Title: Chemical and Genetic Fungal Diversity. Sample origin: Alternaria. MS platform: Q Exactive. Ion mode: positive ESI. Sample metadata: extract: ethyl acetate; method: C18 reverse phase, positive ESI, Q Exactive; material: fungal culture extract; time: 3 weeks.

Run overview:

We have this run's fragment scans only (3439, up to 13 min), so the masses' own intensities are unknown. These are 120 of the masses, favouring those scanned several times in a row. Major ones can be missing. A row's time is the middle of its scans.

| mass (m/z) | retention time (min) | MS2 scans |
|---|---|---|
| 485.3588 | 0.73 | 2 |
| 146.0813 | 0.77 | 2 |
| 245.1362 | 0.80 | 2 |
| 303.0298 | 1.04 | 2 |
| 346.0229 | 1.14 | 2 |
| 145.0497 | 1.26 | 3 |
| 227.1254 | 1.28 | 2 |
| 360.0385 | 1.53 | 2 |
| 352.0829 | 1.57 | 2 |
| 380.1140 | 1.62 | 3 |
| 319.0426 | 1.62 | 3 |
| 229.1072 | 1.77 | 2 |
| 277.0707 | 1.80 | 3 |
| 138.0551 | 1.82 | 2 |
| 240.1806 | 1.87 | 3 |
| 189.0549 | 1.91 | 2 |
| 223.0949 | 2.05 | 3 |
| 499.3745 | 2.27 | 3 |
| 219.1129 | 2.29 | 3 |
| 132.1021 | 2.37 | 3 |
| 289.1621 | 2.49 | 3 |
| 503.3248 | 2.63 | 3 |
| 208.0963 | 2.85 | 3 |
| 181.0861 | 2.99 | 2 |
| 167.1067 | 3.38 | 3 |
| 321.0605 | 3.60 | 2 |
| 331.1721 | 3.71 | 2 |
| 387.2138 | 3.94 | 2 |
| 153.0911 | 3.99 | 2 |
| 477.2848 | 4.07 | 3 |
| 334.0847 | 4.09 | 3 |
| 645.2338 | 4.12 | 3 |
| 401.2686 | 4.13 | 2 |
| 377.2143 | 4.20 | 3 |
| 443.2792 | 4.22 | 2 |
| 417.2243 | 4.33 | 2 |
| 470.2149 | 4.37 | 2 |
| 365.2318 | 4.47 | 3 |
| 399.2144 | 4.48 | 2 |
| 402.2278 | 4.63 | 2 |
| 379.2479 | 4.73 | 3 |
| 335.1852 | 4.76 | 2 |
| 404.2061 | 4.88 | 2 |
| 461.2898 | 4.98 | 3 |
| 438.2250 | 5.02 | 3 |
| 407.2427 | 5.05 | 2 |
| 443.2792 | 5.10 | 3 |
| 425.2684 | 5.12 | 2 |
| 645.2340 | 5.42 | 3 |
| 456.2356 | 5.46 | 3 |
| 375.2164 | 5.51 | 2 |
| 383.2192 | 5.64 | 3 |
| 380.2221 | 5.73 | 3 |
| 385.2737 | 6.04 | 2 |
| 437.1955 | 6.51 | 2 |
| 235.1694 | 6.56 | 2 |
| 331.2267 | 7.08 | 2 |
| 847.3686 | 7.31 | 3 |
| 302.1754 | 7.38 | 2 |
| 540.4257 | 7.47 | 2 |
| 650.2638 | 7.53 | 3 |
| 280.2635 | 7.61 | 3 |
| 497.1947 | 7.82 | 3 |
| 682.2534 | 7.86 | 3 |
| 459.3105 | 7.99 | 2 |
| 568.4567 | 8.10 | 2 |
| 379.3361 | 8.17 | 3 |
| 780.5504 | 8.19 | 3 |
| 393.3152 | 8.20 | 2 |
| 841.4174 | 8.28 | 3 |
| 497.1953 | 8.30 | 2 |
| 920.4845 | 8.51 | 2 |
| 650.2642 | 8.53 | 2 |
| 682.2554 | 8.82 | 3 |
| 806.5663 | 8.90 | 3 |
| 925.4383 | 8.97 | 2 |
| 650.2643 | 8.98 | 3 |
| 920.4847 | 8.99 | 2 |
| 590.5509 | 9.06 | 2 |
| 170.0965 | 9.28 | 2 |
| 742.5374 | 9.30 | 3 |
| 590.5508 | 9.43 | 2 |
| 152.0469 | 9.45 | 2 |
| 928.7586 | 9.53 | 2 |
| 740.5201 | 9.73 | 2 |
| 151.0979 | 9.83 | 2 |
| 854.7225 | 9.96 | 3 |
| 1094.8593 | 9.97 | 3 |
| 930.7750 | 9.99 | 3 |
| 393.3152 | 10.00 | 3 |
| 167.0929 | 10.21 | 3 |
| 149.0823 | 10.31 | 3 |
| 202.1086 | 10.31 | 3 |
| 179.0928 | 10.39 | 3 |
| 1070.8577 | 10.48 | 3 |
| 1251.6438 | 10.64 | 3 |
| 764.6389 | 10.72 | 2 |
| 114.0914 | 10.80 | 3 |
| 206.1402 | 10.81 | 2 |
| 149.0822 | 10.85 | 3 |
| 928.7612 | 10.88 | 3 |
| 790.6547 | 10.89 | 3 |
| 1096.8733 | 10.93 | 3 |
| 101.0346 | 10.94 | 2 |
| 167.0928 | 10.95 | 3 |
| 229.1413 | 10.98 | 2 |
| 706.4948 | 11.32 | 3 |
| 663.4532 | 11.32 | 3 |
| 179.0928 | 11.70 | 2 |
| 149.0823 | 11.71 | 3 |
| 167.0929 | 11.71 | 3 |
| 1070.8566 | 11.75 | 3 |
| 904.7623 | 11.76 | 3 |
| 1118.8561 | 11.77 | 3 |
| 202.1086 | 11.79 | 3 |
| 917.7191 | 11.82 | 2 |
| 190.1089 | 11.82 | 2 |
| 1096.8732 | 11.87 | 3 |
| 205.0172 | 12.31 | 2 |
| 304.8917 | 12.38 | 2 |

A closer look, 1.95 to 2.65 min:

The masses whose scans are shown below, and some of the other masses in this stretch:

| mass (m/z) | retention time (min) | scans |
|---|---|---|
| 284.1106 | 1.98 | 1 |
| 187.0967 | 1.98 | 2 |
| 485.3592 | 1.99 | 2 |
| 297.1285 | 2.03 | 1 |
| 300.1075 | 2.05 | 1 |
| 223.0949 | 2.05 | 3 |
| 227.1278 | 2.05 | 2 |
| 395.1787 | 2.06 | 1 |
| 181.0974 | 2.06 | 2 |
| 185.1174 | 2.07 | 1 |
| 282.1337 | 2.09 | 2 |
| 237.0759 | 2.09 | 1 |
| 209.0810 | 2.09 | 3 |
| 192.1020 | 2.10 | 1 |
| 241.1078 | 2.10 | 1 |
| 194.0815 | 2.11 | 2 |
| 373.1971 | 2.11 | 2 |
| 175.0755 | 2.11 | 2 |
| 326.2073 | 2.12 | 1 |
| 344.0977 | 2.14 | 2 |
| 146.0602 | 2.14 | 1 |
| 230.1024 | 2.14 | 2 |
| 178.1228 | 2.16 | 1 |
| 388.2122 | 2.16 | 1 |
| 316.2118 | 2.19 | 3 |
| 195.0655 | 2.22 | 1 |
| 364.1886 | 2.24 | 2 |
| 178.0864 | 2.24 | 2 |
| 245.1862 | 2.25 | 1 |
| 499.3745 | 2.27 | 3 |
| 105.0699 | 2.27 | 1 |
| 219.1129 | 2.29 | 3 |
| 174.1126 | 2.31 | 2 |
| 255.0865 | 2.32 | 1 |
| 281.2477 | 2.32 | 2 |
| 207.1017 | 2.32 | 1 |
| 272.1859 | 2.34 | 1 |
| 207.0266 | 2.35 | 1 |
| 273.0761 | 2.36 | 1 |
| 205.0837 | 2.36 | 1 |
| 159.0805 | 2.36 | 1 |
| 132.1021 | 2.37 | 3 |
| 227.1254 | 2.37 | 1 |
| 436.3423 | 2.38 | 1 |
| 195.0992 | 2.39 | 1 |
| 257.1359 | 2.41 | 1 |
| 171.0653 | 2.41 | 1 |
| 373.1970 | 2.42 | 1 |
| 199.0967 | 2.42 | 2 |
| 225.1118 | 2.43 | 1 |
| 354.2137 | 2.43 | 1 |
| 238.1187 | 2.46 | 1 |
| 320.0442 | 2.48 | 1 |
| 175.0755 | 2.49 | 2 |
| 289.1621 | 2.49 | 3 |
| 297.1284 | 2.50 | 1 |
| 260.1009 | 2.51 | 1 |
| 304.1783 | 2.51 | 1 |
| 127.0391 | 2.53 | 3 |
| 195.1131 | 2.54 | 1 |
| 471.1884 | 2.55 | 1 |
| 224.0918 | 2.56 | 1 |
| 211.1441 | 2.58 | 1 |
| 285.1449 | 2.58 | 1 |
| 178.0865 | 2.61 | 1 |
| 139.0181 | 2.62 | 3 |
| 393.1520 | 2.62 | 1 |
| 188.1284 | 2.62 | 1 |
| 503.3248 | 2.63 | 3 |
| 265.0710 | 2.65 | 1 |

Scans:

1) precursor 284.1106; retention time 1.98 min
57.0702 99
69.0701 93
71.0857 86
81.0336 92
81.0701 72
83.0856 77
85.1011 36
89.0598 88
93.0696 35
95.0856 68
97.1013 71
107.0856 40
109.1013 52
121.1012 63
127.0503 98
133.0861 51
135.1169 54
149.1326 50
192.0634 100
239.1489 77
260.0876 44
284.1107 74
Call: Small ions: 133.0861 C6H13O3+, 127.0503 C5H7N2O2+, 107.0856 C8H11+, 97.1013 C7H13+, 95.0856 C7H11+, 93.0696 C7H9+, 89.0598 C4H9O2+, 85.1011 C6H13+, 83.0856 C6H11+, 81.0701 C6H9+, 81.0336 C5H5O+, 71.0857 C5H11+, 69.0701 C5H9+, 57.0702 C4H9+. Commonly read as 133.0861 (polyethylene glycol unit), 89.0598 (polyethylene glycol unit), though other structures fit. No confident formula. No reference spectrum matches.

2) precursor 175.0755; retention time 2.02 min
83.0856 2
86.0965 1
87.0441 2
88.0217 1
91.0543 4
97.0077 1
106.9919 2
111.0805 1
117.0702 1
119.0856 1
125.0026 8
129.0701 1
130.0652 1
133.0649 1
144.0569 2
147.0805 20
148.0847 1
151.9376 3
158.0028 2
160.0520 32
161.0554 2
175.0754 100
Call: Composition C11H11O2+; not identified further. (p = 1.00).
Chance of each structure for C11H10O2 [M+H]+: Menadiol, Cc1cc(O)c2ccccc2c1O: 0.18; something else: 0.82
Assigned peaks: m/z 87.0441 C4H7O2+ loss of C7H4; m/z 91.0543 C7H7+ loss of C4H4O2; m/z 119.0856 C9H11+ loss of C2O2; m/z 147.0805 C10H11O+ loss of CO; m/z 160.0520 C10H8O2+•; m/z 175.0754 C11H11O2+ (precursor)

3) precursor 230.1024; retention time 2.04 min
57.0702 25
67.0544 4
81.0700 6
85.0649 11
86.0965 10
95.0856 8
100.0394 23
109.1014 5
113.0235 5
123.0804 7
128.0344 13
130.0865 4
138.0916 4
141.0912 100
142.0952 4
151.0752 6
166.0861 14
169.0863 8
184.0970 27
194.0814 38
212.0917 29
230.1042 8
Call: Composition C10H16NO5+; not identified further. Possibly formed in the source. (p = 0.99).
Assigned peaks: m/z 57.0702 C4H9+; m/z 67.0544 C5H7+; m/z 81.0700 C6H9+; m/z 85.0649 C5H9O+; m/z 86.0965 C5H12N+; m/z 95.0856 C7H11+; m/z 100.0394 C4H6NO2+; m/z 109.1014 C8H13+; m/z 113.0235 C5H5O3+; m/z 123.0804 C8H11O+; m/z 128.0344 C5H6NO3+; m/z 130.0865 C6H12NO2+; m/z 141.0912 C8H13O2+ loss of C2H3NO3; m/z 151.0752 C9H11O2+ loss of CH5NO3; m/z 166.0861 C9H12NO2+ loss of CH2O2 + H2O; m/z 169.0863 C9H13O3+ loss of CH3NO2; m/z 184.0970 C9H14NO3+ loss of CH2O2; m/z 194.0814 C10H12NO3+ loss of 2 H2O; m/z 212.0917 C10H14NO4+ loss of H2O; m/z 230.1042 C10H16NO5+ (precursor)

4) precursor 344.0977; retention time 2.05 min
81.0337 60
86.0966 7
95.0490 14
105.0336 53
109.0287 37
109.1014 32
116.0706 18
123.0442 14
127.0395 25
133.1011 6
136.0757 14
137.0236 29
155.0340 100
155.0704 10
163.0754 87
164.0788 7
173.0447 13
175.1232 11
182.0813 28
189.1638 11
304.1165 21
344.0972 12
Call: Tentative composition C14H18NO9+. (p = 0.51).
Assigned peaks: m/z 81.0337 C5H5O+; m/z 86.0966 C5H12N+; m/z 95.0490 C6H7O+; m/z 105.0336 C7H5O+; m/z 109.0287 C6H5O2+; m/z 109.1014 C8H13+; m/z 116.0706 C5H10NO2+; m/z 123.0442 C7H7O2+; m/z 127.0395 C6H7O3+; m/z 133.1011 C10H13+; m/z 136.0757 C8H10NO+; m/z 137.0236 C7H5O3+; m/z 155.0340 C7H7O4+; m/z 155.0704 C8H11O3+; m/z 163.0754 C10H11O2+; m/z 173.0447 C7H9O5+; m/z 182.0813 C9H12NO3+; m/z 344.0972 C14H18NO9+ (precursor)

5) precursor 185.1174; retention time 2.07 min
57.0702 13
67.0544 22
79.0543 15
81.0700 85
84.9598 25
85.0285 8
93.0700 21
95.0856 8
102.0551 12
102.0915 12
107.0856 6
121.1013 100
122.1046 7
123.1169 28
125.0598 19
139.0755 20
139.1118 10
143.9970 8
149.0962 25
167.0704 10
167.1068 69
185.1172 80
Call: C10H17O3+; most likely C10H16O3 as [M+H]+. No structure assigned. (p = 0.93).
Assigned peaks: m/z 57.0702 C4H9+; m/z 67.0544 C5H7+; m/z 79.0543 C6H7+; m/z 81.0700 C6H9+; m/z 85.0285 C4H5O2+; m/z 93.0700 C7H9+ loss of C3H8O3; m/z 95.0856 C7H11+ loss of C3H6O3; m/z 107.0856 C8H11+ loss of C2H6O3; m/z 121.1013 C9H13+ loss of CH2O2 + H2O; m/z 123.1169 C9H15+ loss of CH2O3; m/z 125.0598 C7H9O2+ loss of C3H8O; m/z 139.0755 C8H11O2+ loss of C2H6O; m/z 139.1118 C9H15O+ loss of CH2O2; m/z 149.0962 C10H13O+ loss of 2 H2O; m/z 167.1068 C10H15O2+ loss of H2O; m/z 185.1172 C10H17O3+ (precursor)

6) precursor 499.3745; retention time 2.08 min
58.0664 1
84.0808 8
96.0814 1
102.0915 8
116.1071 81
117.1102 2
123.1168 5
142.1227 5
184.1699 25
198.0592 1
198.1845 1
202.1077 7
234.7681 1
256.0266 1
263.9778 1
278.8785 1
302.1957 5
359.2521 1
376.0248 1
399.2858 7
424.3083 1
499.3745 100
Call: C27H51N2O6+; most likely C27H50N2O6 as [M+H]+. No structure assigned. (p = 0.94).
Assigned peaks: m/z 84.0808 C5H10N+; m/z 102.0915 C5H12NO+; m/z 116.1071 C6H14NO+; m/z 123.1168 C9H15+; m/z 142.1227 C8H16NO+; m/z 184.1699 C11H22NO+; m/z 202.1077 C9H16NO4+; m/z 302.1957 C15H28NO5+; m/z 399.2858 C21H39N2O5+; m/z 499.3745 C27H51N2O6+ (precursor)

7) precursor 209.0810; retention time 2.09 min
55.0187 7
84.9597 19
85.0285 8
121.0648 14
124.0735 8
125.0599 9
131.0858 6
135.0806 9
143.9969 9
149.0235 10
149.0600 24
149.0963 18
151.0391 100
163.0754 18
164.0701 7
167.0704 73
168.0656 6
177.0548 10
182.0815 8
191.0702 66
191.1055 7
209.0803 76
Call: Composition C11H13O4+; not identified further. (p = 1.00).
Assigned peaks: m/z 55.0187 C3H3O+; m/z 85.0285 C4H5O2+; m/z 121.0648 C8H9O+ loss of C3H4O3; m/z 125.0599 C7H9O2+ loss of C4H4O2; m/z 131.0858 C10H11+ loss of CH2O4; m/z 135.0806 C9H11O+ loss of C2H2O3; m/z 149.0235 C8H5O3+ loss of C3H8O; m/z 149.0600 C9H9O2+ loss of C2H4O2; m/z 151.0391 C8H7O3+ loss of C3H6O; m/z 163.0754 C10H11O2+ loss of CH2O2; m/z 167.0704 C9H11O3+ loss of C2H2O; m/z 177.0548 C10H9O3+ loss of CH4O; m/z 191.0702 C11H11O3+ loss of H2O; m/z 209.0803 C11H13O4+ (precursor)

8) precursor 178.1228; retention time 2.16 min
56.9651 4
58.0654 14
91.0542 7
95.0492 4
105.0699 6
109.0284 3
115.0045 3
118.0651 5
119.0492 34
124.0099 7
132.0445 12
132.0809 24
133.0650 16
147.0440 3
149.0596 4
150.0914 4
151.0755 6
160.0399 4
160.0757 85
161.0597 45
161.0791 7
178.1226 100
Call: Tentative composition C11H16NO+. A better scan would help confirm this.

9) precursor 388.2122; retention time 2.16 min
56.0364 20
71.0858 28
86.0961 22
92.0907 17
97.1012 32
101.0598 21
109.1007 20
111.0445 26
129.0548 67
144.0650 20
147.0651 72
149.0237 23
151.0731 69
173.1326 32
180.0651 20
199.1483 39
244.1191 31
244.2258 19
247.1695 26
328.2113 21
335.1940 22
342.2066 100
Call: Tentative composition C22H30NO5+. (p = 0.80).
Assigned peaks: m/z 71.0858 C5H11+; m/z 86.0961 C5H12N+; m/z 97.1012 C7H13+; m/z 101.0598 C5H9O2+; m/z 109.1007 C8H13+; m/z 111.0445 C6H7O2+; m/z 129.0548 C6H9O3+; m/z 144.0650 C6H10NO3+; m/z 147.0651 C6H11O4+; m/z 149.0237 C8H5O3+; m/z 173.1326 C13H17+; m/z 180.0651 C9H10NO3+; m/z 199.1483 C15H19+; m/z 247.1695 C16H23O2+; m/z 342.2066 C21H28NO3+ loss of CH2O2

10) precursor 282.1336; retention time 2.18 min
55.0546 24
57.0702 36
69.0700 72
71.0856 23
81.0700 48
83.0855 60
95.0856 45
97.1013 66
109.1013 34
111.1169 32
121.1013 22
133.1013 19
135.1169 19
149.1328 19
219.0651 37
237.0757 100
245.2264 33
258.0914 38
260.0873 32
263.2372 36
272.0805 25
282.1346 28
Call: C14H20NO5+; most likely C14H16O5 as [M+NH4]+. No structure assigned. (p = 0.81).
Chance of each structure for C14H16O5 [M+NH4]+: ethyl 4,6-dimethoxy-3-methyl-1-benzofuran-2-carboxylate, CCOC(=O)c1oc2cc(OC)cc(OC)c2c1C: 0.12; CCOC(=O)c1c(C)oc2cc(OCC)c(O)cc12: 0.08; ethyl 5,6-dimethoxy-2-methyl-1-benzofuran-3-carboxylate, CCOC(=O)c1c(C)oc2cc(OC)c(OC)cc12: 0.08; something else: 0.72
Assigned peaks: m/z 55.0546 C4H7+; m/z 57.0702 C4H9+; m/z 69.0700 C5H9+; m/z 71.0856 C5H11+; m/z 81.0700 C6H9+; m/z 83.0855 C6H11+; m/z 95.0856 C7H11+; m/z 97.1013 C7H13+; m/z 109.1013 C8H13+; m/z 111.1169 C8H15+; m/z 121.1013 C9H13+; m/z 133.1013 C10H13+; m/z 135.1169 C10H15+; m/z 149.1328 C11H17+; m/z 219.0651 C12H11O4+; m/z 237.0757 C12H13O5+ loss of C2H7N; m/z 282.1346 C14H20NO5+ (precursor)

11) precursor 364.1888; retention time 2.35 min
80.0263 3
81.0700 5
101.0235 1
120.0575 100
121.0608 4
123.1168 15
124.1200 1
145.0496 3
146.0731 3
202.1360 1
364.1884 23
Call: C17H31ClNO5+; most likely C17H30ClNO5 as [M+H]+. No structure assigned. (p = 0.77).
Chance of each structure for C17H30ClNO5 [M+H]+: CC1(C)CC(OC(=O)CCC(=O)OCCO)CC(C)(C)N1CCCl (in silico): 0.18; something else: 0.82
Assigned peaks: m/z 81.0700 C6H9+; m/z 120.0575 C5H11ClN+; m/z 123.1168 C9H15+; m/z 364.1884 C17H31ClNO5+ (precursor)

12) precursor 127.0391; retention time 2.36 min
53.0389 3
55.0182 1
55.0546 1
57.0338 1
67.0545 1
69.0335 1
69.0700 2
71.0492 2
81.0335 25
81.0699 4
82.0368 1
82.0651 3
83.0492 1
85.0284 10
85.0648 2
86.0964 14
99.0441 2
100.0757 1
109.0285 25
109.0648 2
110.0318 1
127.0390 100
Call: Mass differences fit H2O to 109.0285, C2H2O to 85.0284, CH2O2 to 81.0335, C2H2O3 to 53.0389. Small ions: 109.0285 C6H5O2+, 99.0441 C5H7O2+, 85.0284 C4H5O2+, 81.0335 C5H5O+, 71.0492 C4H7O+, 53.0389 C4H5+. No confident formula. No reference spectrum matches.

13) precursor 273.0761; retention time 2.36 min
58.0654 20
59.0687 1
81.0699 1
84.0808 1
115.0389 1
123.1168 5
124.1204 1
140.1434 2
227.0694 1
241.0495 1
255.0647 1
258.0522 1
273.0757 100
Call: Tentative composition C15H13O5+.

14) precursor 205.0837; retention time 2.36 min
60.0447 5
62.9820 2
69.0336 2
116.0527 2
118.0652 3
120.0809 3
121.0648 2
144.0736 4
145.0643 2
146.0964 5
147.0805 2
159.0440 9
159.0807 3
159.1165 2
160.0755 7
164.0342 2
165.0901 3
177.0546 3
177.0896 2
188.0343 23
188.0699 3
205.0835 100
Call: Small ions: 121.0648 C8H9O+, 69.0336 C4H5O+, 60.0447 C2H6NO+. No confident formula. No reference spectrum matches.

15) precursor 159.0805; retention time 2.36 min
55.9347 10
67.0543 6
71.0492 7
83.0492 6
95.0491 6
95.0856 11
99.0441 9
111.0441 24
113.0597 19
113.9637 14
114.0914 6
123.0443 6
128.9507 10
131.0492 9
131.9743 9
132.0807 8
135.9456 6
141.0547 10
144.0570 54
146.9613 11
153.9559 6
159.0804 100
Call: C11H11O+; most likely C11H10O as [M+H]+. No structure assigned.

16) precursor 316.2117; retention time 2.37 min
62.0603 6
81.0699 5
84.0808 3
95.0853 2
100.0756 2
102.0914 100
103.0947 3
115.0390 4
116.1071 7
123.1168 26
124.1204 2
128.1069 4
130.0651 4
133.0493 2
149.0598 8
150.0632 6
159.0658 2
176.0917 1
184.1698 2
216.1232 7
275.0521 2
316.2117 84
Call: [M+H]+ of C16H29NO5; a weak lead is COC(=O)CCC(=O)OCCN1C(C)(C)CC(O)CC1(C)C or something close to it. (p = 0.52).
Chance of each structure for C16H29NO5 [M+H]+: COC(=O)CCC(=O)OCCN1C(C)(C)CC(O)CC1(C)C: 0.20; C=C(CC(=O)OC)OOCCN1C(C)(C)CC(O)CC1(C)C: 0.06; COC(=O)CCC(=O)OCCN1C(C)(C)CCC(O)C1(C)C: 0.05; COC(=O)CCC(=O)OC1CC(C)(C)N(CCO)C(C)(C)C1 (in silico): 0.03; something else: 0.66
Assigned peaks: m/z 62.0603 C2H8NO+; m/z 81.0699 C6H9+; m/z 102.0914 C5H12NO+; m/z 116.1071 C6H14NO+; m/z 123.1168 C9H15+; m/z 149.0598 C9H9O2+; m/z 216.1232 C10H18NO4+; m/z 316.2117 C16H30NO5+ (precursor)

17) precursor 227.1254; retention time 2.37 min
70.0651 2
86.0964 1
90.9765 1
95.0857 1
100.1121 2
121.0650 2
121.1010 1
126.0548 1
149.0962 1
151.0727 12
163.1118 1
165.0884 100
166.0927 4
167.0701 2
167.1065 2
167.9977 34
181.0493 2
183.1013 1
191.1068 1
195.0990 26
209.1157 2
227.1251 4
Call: Tentative composition C10H20NaO4+. This spectrum alone may not be enough to confirm it. (p = 0.66).
Assigned peaks: m/z 151.0727 C7H12NaO2+ loss of C3H8O2; m/z 165.0884 C8H14NaO2+ loss of C2H6O2; m/z 195.0990 C9H16NaO3+ loss of CH4O; m/z 227.1251 C10H20NaO4+ (precursor)

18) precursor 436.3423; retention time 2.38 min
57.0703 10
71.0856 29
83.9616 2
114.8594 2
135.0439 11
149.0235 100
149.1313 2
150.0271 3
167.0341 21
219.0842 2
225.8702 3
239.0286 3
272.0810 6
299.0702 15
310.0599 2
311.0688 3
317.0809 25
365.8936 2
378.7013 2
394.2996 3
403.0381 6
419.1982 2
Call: Composition C26H46NO4+; not identified further. A better scan would help confirm this. (p = 0.96).
Chance of each structure for C26H42O4 [M+NH4]+: Diisononyl phthalate, CC(C)CCCCCCOC(=O)c1ccccc1C(=O)OCCCCCCC(C)C: 0.23; Dinonyl phthalate, CCCCCCCCCOC(=O)c1ccccc1C(=O)OCCCCCCCCC: 0.05; Octyl decyl phthalate, CCCCCCCCCCOC(=O)c1ccccc1C(=O)OCCCCCCCC: 0.03; something else: 0.69
Assigned peaks: m/z 57.0703 C4H9+; m/z 71.0856 C5H11+; m/z 135.0439 C8H7O2+; m/z 149.0235 C8H5O3+; m/z 167.0341 C8H7O4+

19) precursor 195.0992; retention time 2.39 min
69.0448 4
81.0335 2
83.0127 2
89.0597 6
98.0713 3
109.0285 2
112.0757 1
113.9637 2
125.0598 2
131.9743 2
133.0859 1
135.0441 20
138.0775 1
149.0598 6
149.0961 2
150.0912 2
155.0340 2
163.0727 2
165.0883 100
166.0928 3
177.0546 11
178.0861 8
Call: Mass differences fit CH2O to 165.0883. Small ions: 89.0597 C4H9O2+. No confident formula. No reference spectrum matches.

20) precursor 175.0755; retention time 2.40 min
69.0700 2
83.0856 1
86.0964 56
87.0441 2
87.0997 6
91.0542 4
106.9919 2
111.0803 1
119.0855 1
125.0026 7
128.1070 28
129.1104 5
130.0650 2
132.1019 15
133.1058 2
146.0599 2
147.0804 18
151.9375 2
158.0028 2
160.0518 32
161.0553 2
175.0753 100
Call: Mass differences fit CO to 147.0804. Small ions: 128.1070 C7H14NO+, 91.0542 C7H7+, 86.0964 C5H12N+. Commonly read as 86.0964 (leucine or isoleucine immonium), though other structures fit. No confident formula. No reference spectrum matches.

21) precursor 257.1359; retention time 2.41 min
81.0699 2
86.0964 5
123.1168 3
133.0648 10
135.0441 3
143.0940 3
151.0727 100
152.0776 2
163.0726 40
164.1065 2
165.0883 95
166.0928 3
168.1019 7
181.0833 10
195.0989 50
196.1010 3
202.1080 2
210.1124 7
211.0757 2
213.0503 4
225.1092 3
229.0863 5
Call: Tentative composition C9H17N6O3+. (p = 0.64).
Chance of each structure for C9H16N6O3 [M+H]+: COCNc1nc(NCC=O)nc(NCOC)n1: 0.11; N-[4,6-bis(methoxymethylamino)-1,3,5-triazin-2-yl]acetamide, COCNc1nc(NCOC)nc(NC(C)=O)n1: 0.05; something else: 0.84
Assigned peaks: m/z 86.0964 C5H12N+; m/z 163.0726 C6H7N6+; m/z 165.0883 C6H9N6+ loss of C3H8O3; m/z 181.0833 C6H9N6O+ loss of C3H8O2; m/z 195.0989 C7H11N6O+ loss of C2H6O2

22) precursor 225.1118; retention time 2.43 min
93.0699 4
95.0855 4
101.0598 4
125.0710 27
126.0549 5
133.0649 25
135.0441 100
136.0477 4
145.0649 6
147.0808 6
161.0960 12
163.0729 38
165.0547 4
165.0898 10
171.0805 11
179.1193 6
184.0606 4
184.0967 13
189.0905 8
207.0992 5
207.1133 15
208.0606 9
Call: Composition C12H17O4+; not identified further. A better scan would help confirm this. (p = 0.97).
Assigned peaks: m/z 93.0699 C7H9+; m/z 95.0855 C7H11+; m/z 101.0598 C5H9O2+; m/z 133.0649 C9H9O+ loss of C3H8O3; m/z 135.0441 C8H7O2+ loss of C4H10O2; m/z 145.0649 C10H9O+; m/z 147.0808 C10H11O+ loss of C2H6O3; m/z 161.0960 C11H13O+ loss of CH2O2 + H2O; m/z 171.0805 C12H11O+ loss of 3 H2O; m/z 189.0905 C12H13O2+ loss of 2 H2O

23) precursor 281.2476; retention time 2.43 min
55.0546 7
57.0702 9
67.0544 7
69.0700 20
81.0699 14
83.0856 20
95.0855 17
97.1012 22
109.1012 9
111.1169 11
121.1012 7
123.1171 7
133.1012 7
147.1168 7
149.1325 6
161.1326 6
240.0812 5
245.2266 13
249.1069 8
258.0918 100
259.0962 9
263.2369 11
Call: Composition C18H33O2+; not identified further. (p = 1.00).
Assigned peaks: m/z 55.0546 C4H7+; m/z 57.0702 C4H9+; m/z 67.0544 C5H7+; m/z 69.0700 C5H9+; m/z 81.0699 C6H9+; m/z 83.0856 C6H11+; m/z 95.0855 C7H11+; m/z 97.1012 C7H13+; m/z 109.1012 C8H13+; m/z 111.1169 C8H15+; m/z 121.1012 C9H13+; m/z 123.1171 C9H15+; m/z 133.1012 C10H13+; m/z 147.1168 C11H15+; m/z 149.1325 C11H17+; m/z 245.2266 C18H29+ loss of 2 H2O; m/z 263.2369 C18H31O+ loss of H2O

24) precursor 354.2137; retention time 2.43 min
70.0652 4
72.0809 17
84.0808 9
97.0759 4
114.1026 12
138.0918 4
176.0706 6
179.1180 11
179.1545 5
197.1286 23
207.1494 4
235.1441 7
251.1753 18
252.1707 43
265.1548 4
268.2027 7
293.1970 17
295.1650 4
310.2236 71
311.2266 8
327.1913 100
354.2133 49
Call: Tentative composition C16H28N5O4+. (p = 0.54).
Assigned peaks: m/z 70.0652 C4H8N+; m/z 72.0809 C4H10N+; m/z 84.0808 C5H10N+; m/z 97.0759 C5H9N2+; m/z 114.1026 C5H12N3+; m/z 176.0706 C10H10NO2+; m/z 179.1180 C10H15N2O+; m/z 179.1545 C11H19N2+; m/z 197.1286 C10H17N2O2+; m/z 207.1494 C12H19N2O+; m/z 235.1441 C13H19N2O2+; m/z 251.1753 C14H23N2O2+; m/z 252.1707 C13H22N3O2+; m/z 268.2027 C14H26N3O2+ loss of C2H2N2O2; m/z 293.1970 C15H25N4O2+ loss of CH3NO2; m/z 295.1650 C15H23N2O4+ loss of CH5N3; m/z 310.2236 C15H28N5O2+ loss of CO2; m/z 327.1913 C14H25N5O4+•; m/z 354.2133 C16H28N5O4+ (precursor)

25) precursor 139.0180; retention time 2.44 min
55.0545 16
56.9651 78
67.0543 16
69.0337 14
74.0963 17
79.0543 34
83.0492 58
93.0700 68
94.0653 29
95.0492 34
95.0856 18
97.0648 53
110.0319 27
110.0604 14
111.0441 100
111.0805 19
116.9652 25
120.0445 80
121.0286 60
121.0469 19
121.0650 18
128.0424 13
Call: No confident formula. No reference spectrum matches.

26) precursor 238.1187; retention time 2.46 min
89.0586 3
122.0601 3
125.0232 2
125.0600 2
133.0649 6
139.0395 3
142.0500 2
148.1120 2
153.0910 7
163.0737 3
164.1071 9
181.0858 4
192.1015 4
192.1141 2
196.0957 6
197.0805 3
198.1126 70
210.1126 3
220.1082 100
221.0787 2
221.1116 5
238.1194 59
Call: Tentative composition C11H16N3O3+. A better scan would help confirm this. (p = 0.74).
Assigned peaks: m/z 133.0649 C9H9O+; m/z 153.0910 C9H13O2+ loss of C2H3N3O; m/z 164.1071 C10H14NO+ loss of CH2N2O2; m/z 198.1126 C10H16NO3+ loss of CN2; m/z 220.1082 C11H14N3O2+ loss of H2O; m/z 238.1194 C11H16N3O3+ (precursor)

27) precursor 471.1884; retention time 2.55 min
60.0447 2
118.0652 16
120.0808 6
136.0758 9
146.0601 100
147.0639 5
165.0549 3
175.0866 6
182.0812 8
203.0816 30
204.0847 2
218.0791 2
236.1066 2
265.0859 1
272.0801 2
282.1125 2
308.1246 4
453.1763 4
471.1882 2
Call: C23H27N4O7+; most likely C23H26N4O7 as [M+H]+. No structure assigned. (p = 0.96). Likely class: Polypeptides.
Assigned peaks: m/z 118.0652 C8H8N+; m/z 120.0808 C8H10N+; m/z 136.0758 C8H10NO+; m/z 146.0601 C9H8NO+; m/z 175.0866 C10H11N2O+; m/z 182.0812 C9H12NO3+; m/z 203.0816 C11H11N2O2+; m/z 471.1882 C23H27N4O7+ (precursor)

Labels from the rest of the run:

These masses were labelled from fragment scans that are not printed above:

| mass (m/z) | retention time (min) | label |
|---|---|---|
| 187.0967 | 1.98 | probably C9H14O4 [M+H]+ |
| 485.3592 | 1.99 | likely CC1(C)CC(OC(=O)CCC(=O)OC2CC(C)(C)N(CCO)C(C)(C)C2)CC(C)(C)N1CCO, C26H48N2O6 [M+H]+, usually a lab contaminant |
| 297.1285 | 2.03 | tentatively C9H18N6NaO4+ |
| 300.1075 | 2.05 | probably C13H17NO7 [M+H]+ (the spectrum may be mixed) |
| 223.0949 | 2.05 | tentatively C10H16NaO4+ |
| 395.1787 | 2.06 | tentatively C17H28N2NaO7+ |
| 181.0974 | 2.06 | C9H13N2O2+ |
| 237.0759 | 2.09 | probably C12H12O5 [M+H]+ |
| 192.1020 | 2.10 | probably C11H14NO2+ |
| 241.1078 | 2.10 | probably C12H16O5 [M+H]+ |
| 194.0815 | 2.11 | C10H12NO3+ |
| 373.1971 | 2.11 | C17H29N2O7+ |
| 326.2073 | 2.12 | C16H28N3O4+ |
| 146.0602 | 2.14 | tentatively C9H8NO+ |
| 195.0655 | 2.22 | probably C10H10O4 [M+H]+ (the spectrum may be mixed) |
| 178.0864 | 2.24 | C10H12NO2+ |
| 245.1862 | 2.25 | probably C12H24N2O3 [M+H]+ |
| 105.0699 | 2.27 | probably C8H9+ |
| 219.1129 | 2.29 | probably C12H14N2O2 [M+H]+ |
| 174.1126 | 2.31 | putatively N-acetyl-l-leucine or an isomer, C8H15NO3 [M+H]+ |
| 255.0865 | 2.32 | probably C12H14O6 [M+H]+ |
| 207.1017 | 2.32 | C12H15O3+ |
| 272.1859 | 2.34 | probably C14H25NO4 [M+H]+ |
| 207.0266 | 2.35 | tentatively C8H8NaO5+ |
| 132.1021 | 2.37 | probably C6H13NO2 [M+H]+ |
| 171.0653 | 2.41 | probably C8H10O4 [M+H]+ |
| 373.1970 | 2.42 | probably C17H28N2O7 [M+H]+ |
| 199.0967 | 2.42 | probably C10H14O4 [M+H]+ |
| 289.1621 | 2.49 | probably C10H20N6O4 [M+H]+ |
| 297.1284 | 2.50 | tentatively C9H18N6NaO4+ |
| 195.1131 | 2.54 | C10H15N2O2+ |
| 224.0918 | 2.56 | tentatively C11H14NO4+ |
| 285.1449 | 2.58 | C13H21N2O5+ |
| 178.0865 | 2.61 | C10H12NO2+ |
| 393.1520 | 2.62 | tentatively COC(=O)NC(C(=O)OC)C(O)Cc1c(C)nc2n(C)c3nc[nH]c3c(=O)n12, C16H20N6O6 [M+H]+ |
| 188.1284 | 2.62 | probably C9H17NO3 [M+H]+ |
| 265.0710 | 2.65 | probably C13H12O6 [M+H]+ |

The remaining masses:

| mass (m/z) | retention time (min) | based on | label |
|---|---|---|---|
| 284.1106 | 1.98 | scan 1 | unknown |
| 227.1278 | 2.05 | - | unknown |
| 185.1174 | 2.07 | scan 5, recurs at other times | probably C10H16O3 [M+H]+ (perhaps background, or a peak's tail) |
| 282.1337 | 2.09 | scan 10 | probably C14H16O5 [M+NH4]+ |
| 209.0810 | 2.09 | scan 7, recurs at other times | C11H13O4+ (perhaps background, or a peak's tail) |
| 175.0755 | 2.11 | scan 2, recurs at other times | C11H11O2+ (perhaps background, or a peak's tail) |
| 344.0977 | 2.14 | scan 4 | tentatively C14H18NO9+ |
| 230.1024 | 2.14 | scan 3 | C10H16NO5+ |
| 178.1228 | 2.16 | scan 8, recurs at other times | tentatively C11H16NO+ (perhaps background, or a peak's tail) |
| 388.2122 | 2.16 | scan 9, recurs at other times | tentatively C22H30NO5+ (perhaps background, or a peak's tail) |
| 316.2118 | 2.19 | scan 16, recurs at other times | tentatively COC(=O)CCC(=O)OCCN1C(C)(C)CC(O)CC1(C)C or an isomer, C16H29NO5 [M+H]+, usually a lab contaminant (perhaps background, or a peak's tail) |
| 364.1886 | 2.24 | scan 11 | probably C17H30ClNO5 [M+H]+ |
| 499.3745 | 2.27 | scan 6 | probably C27H50N2O6 [M+H]+ |
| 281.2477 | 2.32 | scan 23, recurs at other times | C18H33O2+ (perhaps background, or a peak's tail) |
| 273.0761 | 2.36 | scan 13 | tentatively C15H13O5+ |
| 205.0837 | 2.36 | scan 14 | unknown |
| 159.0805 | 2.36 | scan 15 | probably C11H10O [M+H]+ |
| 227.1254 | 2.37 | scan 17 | tentatively C10H20NaO4+ |
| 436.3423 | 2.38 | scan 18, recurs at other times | probably C26H46NO4+ (perhaps background, or a peak's tail) |
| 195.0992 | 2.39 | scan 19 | unknown |
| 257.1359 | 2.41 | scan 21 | tentatively C9H17N6O3+ |
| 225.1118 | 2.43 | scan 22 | probably C12H17O4+ |
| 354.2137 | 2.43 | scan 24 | tentatively C16H28N5O4+ |
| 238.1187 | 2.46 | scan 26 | tentatively C11H16N3O3+ |
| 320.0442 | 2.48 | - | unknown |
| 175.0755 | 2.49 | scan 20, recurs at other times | unknown (perhaps background, or a peak's tail) |
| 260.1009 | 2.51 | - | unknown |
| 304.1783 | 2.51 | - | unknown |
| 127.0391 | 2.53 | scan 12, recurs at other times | unknown (perhaps background, or a peak's tail) |
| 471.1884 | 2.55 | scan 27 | probably C23H26N4O7 [M+H]+ |
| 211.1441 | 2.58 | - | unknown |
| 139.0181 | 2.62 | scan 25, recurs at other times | unknown (perhaps background, or a peak's tail) |
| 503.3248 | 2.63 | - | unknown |